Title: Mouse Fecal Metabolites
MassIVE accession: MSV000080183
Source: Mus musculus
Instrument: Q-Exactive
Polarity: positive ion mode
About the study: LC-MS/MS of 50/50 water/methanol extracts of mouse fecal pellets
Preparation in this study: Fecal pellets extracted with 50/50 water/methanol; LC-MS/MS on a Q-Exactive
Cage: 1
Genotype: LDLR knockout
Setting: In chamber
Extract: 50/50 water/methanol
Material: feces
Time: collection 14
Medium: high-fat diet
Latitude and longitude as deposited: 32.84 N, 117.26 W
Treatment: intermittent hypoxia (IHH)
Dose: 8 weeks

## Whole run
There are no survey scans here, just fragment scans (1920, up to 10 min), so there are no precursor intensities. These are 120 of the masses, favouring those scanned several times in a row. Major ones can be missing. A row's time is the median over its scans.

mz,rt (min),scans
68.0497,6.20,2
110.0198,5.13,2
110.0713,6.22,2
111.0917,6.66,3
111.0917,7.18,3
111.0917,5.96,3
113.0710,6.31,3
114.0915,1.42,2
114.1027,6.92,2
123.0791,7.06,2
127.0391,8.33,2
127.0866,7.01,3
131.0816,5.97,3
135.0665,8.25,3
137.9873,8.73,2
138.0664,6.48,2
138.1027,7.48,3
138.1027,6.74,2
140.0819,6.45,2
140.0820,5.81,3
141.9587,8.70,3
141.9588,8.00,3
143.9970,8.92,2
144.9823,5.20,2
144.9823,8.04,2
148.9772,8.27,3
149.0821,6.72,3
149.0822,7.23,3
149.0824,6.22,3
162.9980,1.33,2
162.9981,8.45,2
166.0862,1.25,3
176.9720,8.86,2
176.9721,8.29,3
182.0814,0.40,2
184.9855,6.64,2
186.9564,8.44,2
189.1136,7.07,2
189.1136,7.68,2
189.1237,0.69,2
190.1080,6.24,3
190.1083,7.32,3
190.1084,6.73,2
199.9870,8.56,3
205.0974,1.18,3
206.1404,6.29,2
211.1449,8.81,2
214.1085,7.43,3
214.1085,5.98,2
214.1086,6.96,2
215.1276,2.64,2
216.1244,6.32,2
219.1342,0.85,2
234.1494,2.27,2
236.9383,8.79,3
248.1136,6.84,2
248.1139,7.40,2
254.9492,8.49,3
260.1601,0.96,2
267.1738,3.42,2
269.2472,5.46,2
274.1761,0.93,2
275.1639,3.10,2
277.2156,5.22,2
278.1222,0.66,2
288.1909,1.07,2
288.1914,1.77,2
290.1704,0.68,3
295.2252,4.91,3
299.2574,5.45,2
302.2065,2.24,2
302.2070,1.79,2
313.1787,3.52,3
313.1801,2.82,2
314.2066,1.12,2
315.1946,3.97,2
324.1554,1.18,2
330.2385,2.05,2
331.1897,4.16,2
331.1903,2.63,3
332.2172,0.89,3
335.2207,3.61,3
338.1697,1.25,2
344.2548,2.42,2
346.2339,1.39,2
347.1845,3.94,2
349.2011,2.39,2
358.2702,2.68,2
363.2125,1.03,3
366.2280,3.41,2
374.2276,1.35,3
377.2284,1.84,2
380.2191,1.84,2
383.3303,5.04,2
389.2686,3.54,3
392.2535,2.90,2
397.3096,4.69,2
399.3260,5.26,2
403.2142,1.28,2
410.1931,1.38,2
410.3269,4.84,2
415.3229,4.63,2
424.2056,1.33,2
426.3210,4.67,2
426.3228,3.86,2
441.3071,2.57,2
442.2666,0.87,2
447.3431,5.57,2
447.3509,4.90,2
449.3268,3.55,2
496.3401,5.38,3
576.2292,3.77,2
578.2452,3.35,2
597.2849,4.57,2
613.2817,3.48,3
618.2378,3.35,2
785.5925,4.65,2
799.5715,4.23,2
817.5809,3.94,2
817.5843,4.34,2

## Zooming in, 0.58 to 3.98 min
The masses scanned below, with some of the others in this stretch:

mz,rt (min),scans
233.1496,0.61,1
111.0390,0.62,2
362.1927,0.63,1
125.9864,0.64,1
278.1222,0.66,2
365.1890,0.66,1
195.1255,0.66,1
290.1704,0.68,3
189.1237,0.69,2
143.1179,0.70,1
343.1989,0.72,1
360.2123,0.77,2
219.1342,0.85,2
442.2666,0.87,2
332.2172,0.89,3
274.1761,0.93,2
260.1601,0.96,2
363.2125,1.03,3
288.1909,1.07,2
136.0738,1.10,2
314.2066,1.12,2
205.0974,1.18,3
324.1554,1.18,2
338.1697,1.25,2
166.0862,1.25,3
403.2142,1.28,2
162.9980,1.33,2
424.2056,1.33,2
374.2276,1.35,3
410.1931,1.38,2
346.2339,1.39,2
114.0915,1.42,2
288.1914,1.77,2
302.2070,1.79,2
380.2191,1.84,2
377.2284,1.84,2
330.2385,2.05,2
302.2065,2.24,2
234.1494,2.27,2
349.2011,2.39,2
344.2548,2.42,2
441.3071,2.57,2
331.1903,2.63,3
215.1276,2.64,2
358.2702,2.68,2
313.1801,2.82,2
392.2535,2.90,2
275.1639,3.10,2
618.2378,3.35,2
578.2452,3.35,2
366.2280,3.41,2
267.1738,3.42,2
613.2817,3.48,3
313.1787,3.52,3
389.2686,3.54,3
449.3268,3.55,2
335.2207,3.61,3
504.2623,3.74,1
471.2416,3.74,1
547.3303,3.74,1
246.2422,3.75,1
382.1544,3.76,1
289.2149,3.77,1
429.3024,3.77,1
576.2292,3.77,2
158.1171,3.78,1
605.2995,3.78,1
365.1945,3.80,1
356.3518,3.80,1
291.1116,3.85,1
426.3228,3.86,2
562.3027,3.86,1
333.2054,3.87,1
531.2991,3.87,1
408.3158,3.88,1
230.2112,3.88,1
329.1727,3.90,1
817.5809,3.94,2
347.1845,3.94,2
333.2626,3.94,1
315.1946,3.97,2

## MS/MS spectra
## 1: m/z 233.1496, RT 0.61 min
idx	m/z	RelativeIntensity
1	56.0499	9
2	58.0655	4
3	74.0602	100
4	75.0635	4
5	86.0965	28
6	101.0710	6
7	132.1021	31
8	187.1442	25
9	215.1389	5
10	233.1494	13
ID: Ion C10H21N2O4+, likely [M+H]+ of C10H20N2O4; structure open. Estimated probability 0.99. Likely class: Carboxylic acids and derivatives.
Annotated peaks:
- m/z 56.0499 C3H6N+
- m/z 74.0602 C3H8NO+
- m/z 86.0965 C5H12N+
- m/z 101.0710 C4H9N2O+
- m/z 132.1021 C6H14NO2+
- m/z 187.1442 C9H19N2O2+
- m/z 215.1389 C10H19N2O3+
- m/z 233.1494 C10H21N2O4+ precursor

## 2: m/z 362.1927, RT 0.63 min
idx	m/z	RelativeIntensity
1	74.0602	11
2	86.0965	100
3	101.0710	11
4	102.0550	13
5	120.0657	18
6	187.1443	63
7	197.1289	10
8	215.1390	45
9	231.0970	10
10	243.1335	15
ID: Ion C15H28N3O7+, likely [M+H]+ of C15H27N3O7; structure open. Estimated probability 0.99.
Annotated peaks:
- m/z 74.0602 C3H8NO+
- m/z 86.0965 C5H12N+
- m/z 101.0710 C4H9N2O+
- m/z 102.0550 C4H8NO2+
- m/z 120.0657 C4H10NO3+
- m/z 187.1443 C9H19N2O2+
- m/z 197.1289 C10H17N2O2+
- m/z 215.1390 C10H19N2O3+
- m/z 231.0970 C9H15N2O5+
- m/z 243.1335 C11H19N2O4+
Chance of each structure for C15H27N3O7 [M+H]+:
- Leu-Glu-Thr, CC(C)CC(N)C(=O)NC(CCC(=O)O)C(=O)NC(C(=O)O)C(C)O, p=9%
- Ile-Glu-Thr, CCC(C)C(N)C(=O)NC(CCC(=O)O)C(=O)NC(C(=O)O)C(C)O, p=5%
- Leu-Thr-Glu, CC(C)CC(N)C(=O)NC(C(=O)NC(CCC(=O)O)C(=O)O)C(C)O, p=4%
- something else, p=82%

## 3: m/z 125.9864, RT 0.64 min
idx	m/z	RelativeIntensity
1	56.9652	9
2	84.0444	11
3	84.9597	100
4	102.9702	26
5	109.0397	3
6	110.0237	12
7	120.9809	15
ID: Likely calcium adduct ion: CaC3H4NO2+. Estimated probability 0.65.

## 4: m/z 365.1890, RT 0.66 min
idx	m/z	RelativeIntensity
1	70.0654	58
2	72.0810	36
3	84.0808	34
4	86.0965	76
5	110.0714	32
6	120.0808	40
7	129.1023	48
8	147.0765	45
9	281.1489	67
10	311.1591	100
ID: Ion C15H29N2O8+, likely [M+H]+ of C15H28N2O8; structure open. This scan alone may not settle the call. Estimated probability 0.84.
Annotated peaks:
- m/z 70.0654 C4H8N+
- m/z 72.0810 C4H10N+
- m/z 84.0808 C5H10N+
- m/z 86.0965 C5H12N+
- m/z 120.0808 C8H10N+
- m/z 129.1023 C6H13N2O+
- m/z 147.0765 C5H11N2O3+
- m/z 281.1489 C14H21N2O4+
- m/z 311.1591 C15H23N2O5+

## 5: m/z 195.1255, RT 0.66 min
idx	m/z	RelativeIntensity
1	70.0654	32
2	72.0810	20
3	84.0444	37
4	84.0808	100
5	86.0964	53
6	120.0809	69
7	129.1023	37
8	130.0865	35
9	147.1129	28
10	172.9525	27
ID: By mass alone: 120.0809 C8H10N+, 86.0964 C5H12N+, 84.0808 C5H10N+, 84.0444 C4H6NO+, 72.0810 C4H10N+, 70.0654 C4H8N+.

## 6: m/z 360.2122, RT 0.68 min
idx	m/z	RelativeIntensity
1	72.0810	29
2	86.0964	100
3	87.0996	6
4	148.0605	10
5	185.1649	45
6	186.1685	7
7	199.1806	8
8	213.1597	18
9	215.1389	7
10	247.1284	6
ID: Ion C16H30N3O6+, likely [M+H]+ of C16H29N3O6; structure open. This scan alone may not settle the call. Estimated probability 0.82.
Annotated peaks:
- m/z 72.0810 C4H10N+
- m/z 86.0964 C5H12N+
- m/z 148.0605 C5H10NO4+
- m/z 185.1649 C10H21N2O+
- m/z 199.1806 C11H23N2O+
- m/z 213.1597 C11H21N2O2+
- m/z 215.1389 C10H19N2O3+
- m/z 247.1284 C10H19N2O5+
Chance of each structure for C16H29N3O6 [M+H]+:
- Val-Ile-Glu, CCC(C)C(NC(=O)C(N)C(C)C)C(=O)NC(CCC(=O)O)C(=O)O, p=5%
- Leu-Val-Glu, CC(C)CC(N)C(=O)NC(C(=O)NC(CCC(=O)O)C(=O)O)C(C)C, p=4%
- Ile-Val-Glu, CCC(C)C(N)C(=O)NC(C(=O)NC(CCC(=O)O)C(=O)O)C(C)C, p=3%
- something else, p=88%

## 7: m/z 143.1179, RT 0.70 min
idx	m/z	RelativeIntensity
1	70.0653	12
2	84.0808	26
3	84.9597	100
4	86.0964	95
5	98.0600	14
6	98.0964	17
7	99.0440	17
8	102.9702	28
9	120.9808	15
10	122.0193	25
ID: Ion formula probably C7H15N2O+. Some main peaks are unassigned, so the spectrum may be mixed.

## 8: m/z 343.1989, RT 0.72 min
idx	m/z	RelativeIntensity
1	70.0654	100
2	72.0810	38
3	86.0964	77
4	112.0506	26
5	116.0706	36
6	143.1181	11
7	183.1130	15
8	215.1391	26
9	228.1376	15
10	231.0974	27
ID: [M+H]+ of C15H26N4O5; a weak lead is Leu-Asn-Pro, CC(C)CC(N)C(=O)NC(CC(N)=O)C(=O)N1CCCC1C(=O)O or something close to it. Estimated probability 0.51.
Annotated peaks:
- m/z 70.0654 C4H8N+
- m/z 72.0810 C4H10N+
- m/z 86.0964 C5H12N+
- m/z 112.0506 C4H6N3O+
- m/z 116.0706 C5H10NO2+
- m/z 143.1181 C7H15N2O+
- m/z 183.1130 C9H15N2O2+
- m/z 215.1391 C10H19N2O3+
- m/z 228.1376 C13H16N4+•
- m/z 231.0974 C9H15N2O5+
Chance of each structure for C15H26N4O5 [M+H]+:
- Leu-Asn-Pro, CC(C)CC(N)C(=O)NC(CC(N)=O)C(=O)N1CCCC1C(=O)O, p=38%
- Ile-Asn-Pro, CCC(C)C(N)C(=O)NC(CC(N)=O)C(=O)N1CCCC1C(=O)O, p=7%
- something else, p=55%

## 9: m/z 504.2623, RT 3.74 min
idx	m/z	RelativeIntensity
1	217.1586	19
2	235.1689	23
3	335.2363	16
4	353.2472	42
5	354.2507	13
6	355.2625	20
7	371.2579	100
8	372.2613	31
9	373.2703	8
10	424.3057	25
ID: Ion formula probably C24H42NO8S+.

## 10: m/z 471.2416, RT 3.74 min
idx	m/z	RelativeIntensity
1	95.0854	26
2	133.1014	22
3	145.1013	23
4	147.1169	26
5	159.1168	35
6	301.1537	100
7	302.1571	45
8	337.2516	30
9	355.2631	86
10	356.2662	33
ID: By mass alone: 159.1168 C12H15+, 147.1169 C11H15+, 145.1013 C11H13+, 133.1014 C10H13+, 95.0854 C7H11+.

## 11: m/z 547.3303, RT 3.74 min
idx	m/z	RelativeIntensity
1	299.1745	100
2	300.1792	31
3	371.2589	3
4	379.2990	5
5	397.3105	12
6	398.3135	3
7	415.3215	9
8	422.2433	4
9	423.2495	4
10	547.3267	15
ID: Ion C32H43N4O4+, likely [M+H]+ of C32H42N4O4; structure open. This scan alone may not settle the call. Estimated probability 0.71.
Annotated peaks:
- m/z 299.1745 C18H23N2O2+
- m/z 379.2990 C27H39O+
- m/z 422.2433 C25H32N3O3+
- m/z 547.3267 C32H43N4O4+ precursor

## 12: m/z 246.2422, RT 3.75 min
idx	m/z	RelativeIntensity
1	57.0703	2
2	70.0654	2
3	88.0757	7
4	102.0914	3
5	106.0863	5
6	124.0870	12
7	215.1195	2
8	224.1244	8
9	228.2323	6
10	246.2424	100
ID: Composition C14H32NO2+; not identified further. Estimated probability 1.00.
Annotated peaks:
- m/z 57.0703 C4H9+
- m/z 228.2323 C14H30NO+
- m/z 246.2424 C14H32NO2+ precursor

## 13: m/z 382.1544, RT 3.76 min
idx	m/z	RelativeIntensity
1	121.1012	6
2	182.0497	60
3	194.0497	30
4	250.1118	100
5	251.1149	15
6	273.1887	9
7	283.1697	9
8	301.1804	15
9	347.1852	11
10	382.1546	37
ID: [M+H]+ of C16H23N5O4S, probably CSc1nc(NCC=C(C)C)c2ncn(C3OC(CO)C(O)C3O)c2n1. Estimated probability 0.71. Likely class: Purine nucleosides.
Annotated peaks:
- m/z 121.1012 C9H13+
- m/z 182.0497 C6H8N5S+
- m/z 250.1118 C11H16N5S+ from *n1cnc2c(NCC=C(C)C)nc(SC)nc21
- m/z 382.1546 C16H24N5O4S+ precursor
Chance of each structure for C16H23N5O4S [M+H]+:
- CSc1nc(NCC=C(C)C)c2ncn(C3OC(CO)C(O)C3O)c2n1, p=71%
- something else, p=29%

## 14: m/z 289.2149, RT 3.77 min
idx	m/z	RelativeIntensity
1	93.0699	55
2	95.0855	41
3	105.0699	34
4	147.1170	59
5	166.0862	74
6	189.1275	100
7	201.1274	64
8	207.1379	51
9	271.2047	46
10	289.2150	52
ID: Composition C19H29O2+; not identified further. This scan alone may not settle the call. Estimated probability 0.94.
Annotated peaks:
- m/z 93.0699 C7H9+
- m/z 95.0855 C7H11+
- m/z 105.0699 C8H9+
- m/z 147.1170 C11H15+
- m/z 189.1275 C13H17O+
- m/z 201.1274 C14H17O+
- m/z 207.1379 C13H19O2+
- m/z 271.2047 C19H27O+
- m/z 289.2150 C19H29O2+ precursor

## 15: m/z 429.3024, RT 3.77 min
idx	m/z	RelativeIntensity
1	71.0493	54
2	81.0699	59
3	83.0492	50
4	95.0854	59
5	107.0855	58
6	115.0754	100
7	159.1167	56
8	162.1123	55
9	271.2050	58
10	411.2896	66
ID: By mass alone: 159.1167 C12H15+, 107.0855 C8H11+, 95.0854 C7H11+, 81.0699 C6H9+.

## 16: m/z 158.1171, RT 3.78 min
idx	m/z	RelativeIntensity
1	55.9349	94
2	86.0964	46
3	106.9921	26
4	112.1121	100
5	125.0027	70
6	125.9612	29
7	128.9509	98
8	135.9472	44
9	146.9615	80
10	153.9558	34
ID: Ion C8H16NO2+, likely [M+H]+ of C8H15NO2; structure open. Some main peaks are unassigned, so the spectrum may be mixed.

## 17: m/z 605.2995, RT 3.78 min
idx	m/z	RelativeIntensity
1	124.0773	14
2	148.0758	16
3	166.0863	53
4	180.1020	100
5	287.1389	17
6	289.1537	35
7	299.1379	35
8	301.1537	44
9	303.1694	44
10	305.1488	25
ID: Ion C33H41N4O7+, likely [M+H]+ of C33H40N4O7; structure open. Estimated probability 0.85. Likely class: Tetrapyrroles and derivatives. This scan alone may not settle the call.
Annotated peaks:
- m/z 148.0758 C9H10NO+
- m/z 166.0863 C9H12NO2+
- m/z 180.1020 C10H14NO2+
- m/z 287.1389 C16H19N2O3+
- m/z 289.1537 C16H21N2O3+
- m/z 299.1379 C17H19N2O3+
- m/z 301.1537 C17H21N2O3+
- m/z 303.1694 C17H23N2O3+
- m/z 305.1488 C16H21N2O4+

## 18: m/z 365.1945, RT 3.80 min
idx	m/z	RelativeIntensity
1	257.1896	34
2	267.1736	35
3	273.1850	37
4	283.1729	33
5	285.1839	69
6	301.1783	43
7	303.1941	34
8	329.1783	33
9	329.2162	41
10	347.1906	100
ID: Ion C20H29O6+, likely [M+H]+ of C20H28O6; structure open. Estimated probability 0.82.
Annotated peaks:
- m/z 257.1896 C18H25O+
- m/z 267.1736 C19H23O+
- m/z 273.1850 C18H25O2+
- m/z 285.1839 C19H25O2+
- m/z 301.1783 C19H25O3+
- m/z 303.1941 C19H27O3+

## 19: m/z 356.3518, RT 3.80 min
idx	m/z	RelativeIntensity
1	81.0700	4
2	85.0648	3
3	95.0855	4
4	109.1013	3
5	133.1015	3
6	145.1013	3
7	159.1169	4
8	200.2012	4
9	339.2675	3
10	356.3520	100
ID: Ion formula probably C22H46NO2+. This scan alone may not settle the call. Estimated probability 0.52.
Annotated peaks:
- m/z 81.0700 C6H9+
- m/z 85.0648 C5H9O+
- m/z 95.0855 C7H11+
- m/z 109.1013 C8H13+
- m/z 133.1015 C10H13+
- m/z 200.2012 C12H26NO+
- m/z 356.3520 C22H46NO2+ precursor

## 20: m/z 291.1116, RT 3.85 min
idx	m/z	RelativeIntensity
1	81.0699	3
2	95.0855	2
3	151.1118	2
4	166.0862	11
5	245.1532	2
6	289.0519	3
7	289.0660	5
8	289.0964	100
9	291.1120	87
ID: Candidate ion formulas, none certain: C10H19N4O4S+ 0.08.

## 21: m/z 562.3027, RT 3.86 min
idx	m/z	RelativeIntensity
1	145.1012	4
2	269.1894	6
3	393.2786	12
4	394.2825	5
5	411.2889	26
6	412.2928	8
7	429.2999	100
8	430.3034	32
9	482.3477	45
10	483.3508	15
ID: Ion formula probably C27H48NO9S+. This scan alone may not settle the call.

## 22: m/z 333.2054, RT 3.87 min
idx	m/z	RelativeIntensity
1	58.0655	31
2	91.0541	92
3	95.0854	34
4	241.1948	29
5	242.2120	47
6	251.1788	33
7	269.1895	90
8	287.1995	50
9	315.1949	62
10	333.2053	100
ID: Ion C20H29O4+, likely [M+H]+ of C20H28O4; structure open. Estimated probability 0.84.
Annotated peaks:
- m/z 91.0541 C7H7+
- m/z 95.0854 C7H11+
- m/z 241.1948 C18H25+
- m/z 251.1788 C19H23+
- m/z 269.1895 C19H25O+
- m/z 287.1995 C19H27O2+
- m/z 315.1949 C20H27O3+
- m/z 333.2053 C20H29O4+ precursor

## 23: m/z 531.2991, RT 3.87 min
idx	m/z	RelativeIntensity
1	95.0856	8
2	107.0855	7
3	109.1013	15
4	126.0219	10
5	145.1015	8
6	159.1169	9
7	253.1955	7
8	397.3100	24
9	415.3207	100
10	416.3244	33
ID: Ion formula probably C27H47O8S+. Another ion of the same compound would help confirm this.

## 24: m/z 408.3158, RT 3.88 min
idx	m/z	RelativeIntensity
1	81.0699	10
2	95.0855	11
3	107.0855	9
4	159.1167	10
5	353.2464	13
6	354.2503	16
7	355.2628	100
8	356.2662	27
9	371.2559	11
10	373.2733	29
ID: By mass alone: 159.1167 C12H15+, 107.0855 C8H11+, 95.0855 C7H11+, 81.0699 C6H9+.

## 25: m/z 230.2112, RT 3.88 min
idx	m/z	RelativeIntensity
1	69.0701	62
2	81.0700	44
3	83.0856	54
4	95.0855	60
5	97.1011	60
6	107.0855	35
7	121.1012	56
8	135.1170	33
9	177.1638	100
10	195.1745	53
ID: Ion C13H28NO2+, likely [M+H]+ of C13H27NO2; structure open. Estimated probability 0.81.
Annotated peaks:
- m/z 69.0701 C5H9+
- m/z 81.0700 C6H9+
- m/z 83.0856 C6H11+
- m/z 95.0855 C7H11+
- m/z 97.1011 C7H13+
- m/z 107.0855 C8H11+
- m/z 121.1012 C9H13+
- m/z 135.1170 C10H15+
- m/z 177.1638 C13H21+
- m/z 195.1745 C13H23O+
Chance of each structure for C13H27NO2 [M+H]+:
- NC(=O)CCCCCCCCCCCCO (in silico), p=7%
- 13-amino-tridecanoic acid, NCCCCCCCCCCCCC(=O)O, p=5%
- 12-aminotridecanoic acid, CC(N)CCCCCCCCCCC(=O)O, p=5%
- something else, p=83%

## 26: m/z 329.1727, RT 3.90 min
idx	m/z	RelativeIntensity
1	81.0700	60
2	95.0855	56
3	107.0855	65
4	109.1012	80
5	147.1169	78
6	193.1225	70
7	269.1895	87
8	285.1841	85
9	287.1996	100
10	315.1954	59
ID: Composition C20H25O4+; not identified further. Estimated probability 0.97.
Annotated peaks:
- m/z 81.0700 C6H9+
- m/z 95.0855 C7H11+
- m/z 107.0855 C8H11+
- m/z 109.1012 C8H13+
- m/z 147.1169 C11H15+
- m/z 193.1225 C12H17O2+
- m/z 285.1841 C19H25O2+

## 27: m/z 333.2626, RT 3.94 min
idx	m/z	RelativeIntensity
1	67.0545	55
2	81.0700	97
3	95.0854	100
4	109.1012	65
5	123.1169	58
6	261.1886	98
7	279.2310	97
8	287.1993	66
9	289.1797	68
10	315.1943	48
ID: Ion C18H37O5+, likely [M+H]+ of C18H36O5; structure open. Estimated probability 0.89. Likely class: Fatty Acyls. This scan alone may not settle the call.
Annotated peaks:
- m/z 67.0545 C5H7+
- m/z 81.0700 C6H9+
- m/z 95.0854 C7H11+
- m/z 109.1012 C8H13+
- m/z 123.1169 C9H15+
- m/z 279.2310 C18H31O2+

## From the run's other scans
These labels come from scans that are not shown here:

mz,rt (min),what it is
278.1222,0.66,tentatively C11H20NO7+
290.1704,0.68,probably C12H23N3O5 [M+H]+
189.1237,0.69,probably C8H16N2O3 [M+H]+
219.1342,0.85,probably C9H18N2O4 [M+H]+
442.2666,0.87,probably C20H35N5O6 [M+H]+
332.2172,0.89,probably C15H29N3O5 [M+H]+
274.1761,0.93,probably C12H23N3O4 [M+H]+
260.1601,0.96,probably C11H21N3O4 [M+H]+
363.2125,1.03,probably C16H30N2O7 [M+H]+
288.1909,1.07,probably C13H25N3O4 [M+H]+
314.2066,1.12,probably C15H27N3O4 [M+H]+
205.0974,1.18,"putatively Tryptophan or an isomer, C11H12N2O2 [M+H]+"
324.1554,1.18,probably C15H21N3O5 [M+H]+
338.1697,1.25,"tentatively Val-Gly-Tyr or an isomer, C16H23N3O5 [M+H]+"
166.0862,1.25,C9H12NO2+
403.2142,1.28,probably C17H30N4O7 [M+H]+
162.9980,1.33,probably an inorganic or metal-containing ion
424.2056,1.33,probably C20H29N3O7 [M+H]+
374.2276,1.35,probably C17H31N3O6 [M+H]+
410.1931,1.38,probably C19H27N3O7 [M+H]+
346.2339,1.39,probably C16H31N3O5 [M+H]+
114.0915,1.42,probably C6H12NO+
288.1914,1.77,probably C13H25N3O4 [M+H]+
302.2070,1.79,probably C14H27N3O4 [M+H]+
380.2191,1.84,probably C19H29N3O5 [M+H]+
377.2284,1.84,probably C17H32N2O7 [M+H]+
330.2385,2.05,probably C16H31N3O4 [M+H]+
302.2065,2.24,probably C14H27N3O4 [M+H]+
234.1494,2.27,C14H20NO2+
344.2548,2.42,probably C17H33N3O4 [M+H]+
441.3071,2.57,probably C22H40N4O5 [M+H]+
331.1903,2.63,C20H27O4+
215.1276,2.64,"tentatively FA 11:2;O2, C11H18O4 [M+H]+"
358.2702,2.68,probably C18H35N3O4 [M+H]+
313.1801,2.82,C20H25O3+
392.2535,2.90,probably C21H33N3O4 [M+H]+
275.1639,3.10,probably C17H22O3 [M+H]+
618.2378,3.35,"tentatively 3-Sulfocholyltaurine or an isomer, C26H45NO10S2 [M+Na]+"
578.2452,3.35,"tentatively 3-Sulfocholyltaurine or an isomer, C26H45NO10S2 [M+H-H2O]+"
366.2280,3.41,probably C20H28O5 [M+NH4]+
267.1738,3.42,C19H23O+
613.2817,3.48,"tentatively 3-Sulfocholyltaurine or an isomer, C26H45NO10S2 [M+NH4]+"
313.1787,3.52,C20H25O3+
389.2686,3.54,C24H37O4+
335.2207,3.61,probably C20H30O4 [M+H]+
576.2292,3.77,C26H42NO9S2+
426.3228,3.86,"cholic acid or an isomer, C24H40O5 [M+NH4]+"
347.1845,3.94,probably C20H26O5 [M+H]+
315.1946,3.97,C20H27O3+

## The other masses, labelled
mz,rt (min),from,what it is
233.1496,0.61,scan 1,probably C10H20N2O4 [M+H]+
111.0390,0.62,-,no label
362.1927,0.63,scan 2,probably C15H27N3O7 [M+H]+
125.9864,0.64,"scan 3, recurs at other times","probably a calcium adduct ion (perhaps background, or a peak's tail)"
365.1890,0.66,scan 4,probably C15H28N2O8 [M+H]+
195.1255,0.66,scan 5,no label
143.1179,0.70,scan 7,tentatively C7H15N2O+ (the spectrum may be mixed)
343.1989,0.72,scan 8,"tentatively Leu-Asn-Pro or an isomer, C15H26N4O5 [M+H]+"
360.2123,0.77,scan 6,probably C16H29N3O6 [M+H]+
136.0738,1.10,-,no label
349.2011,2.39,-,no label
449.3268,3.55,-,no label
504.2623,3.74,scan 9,tentatively C24H42NO8S+
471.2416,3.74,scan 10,no label
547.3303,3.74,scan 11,probably C32H42N4O4 [M+H]+
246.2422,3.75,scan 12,C14H32NO2+
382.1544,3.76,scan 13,"likely CSc1nc(NCC=C(C)C)c2ncn(C3OC(CO)C(O)C3O)c2n1, C16H23N5O4S [M+H]+"
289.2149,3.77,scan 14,probably C19H29O2+
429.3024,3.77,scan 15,no label
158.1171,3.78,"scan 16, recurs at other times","probably C8H15NO2 [M+H]+ (the spectrum may be mixed) (perhaps background, or a peak's tail)"
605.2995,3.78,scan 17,probably C33H40N4O7 [M+H]+
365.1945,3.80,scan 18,probably C20H28O6 [M+H]+
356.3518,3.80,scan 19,tentatively C22H46NO2+
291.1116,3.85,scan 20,no label
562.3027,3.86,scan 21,tentatively C27H48NO9S+
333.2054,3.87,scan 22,probably C20H28O4 [M+H]+
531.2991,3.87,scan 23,tentatively C27H47O8S+
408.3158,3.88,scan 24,no label
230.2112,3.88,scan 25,probably C13H27NO2 [M+H]+
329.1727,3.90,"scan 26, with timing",probably [M+H-H2O]+ of the molecule that gives 347.1845 (C20H26O5)
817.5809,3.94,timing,probably [2M+H]+ of the molecule that gives 426.3228 (cholic acid or an isomer)
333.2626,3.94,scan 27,probably C18H36O5 [M+H]+

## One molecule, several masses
- At 3.86 min, 2 masses probably come from one molecule, cholic acid or an isomer (C24H40O5): 426.3228 [M+NH4]+ and 817.5809 [2M+H]+.
- At 3.94 min, 2 masses probably come from one molecule, C20H26O5: 347.1845 [M+H]+ and 329.1727 [M+H-H2O]+.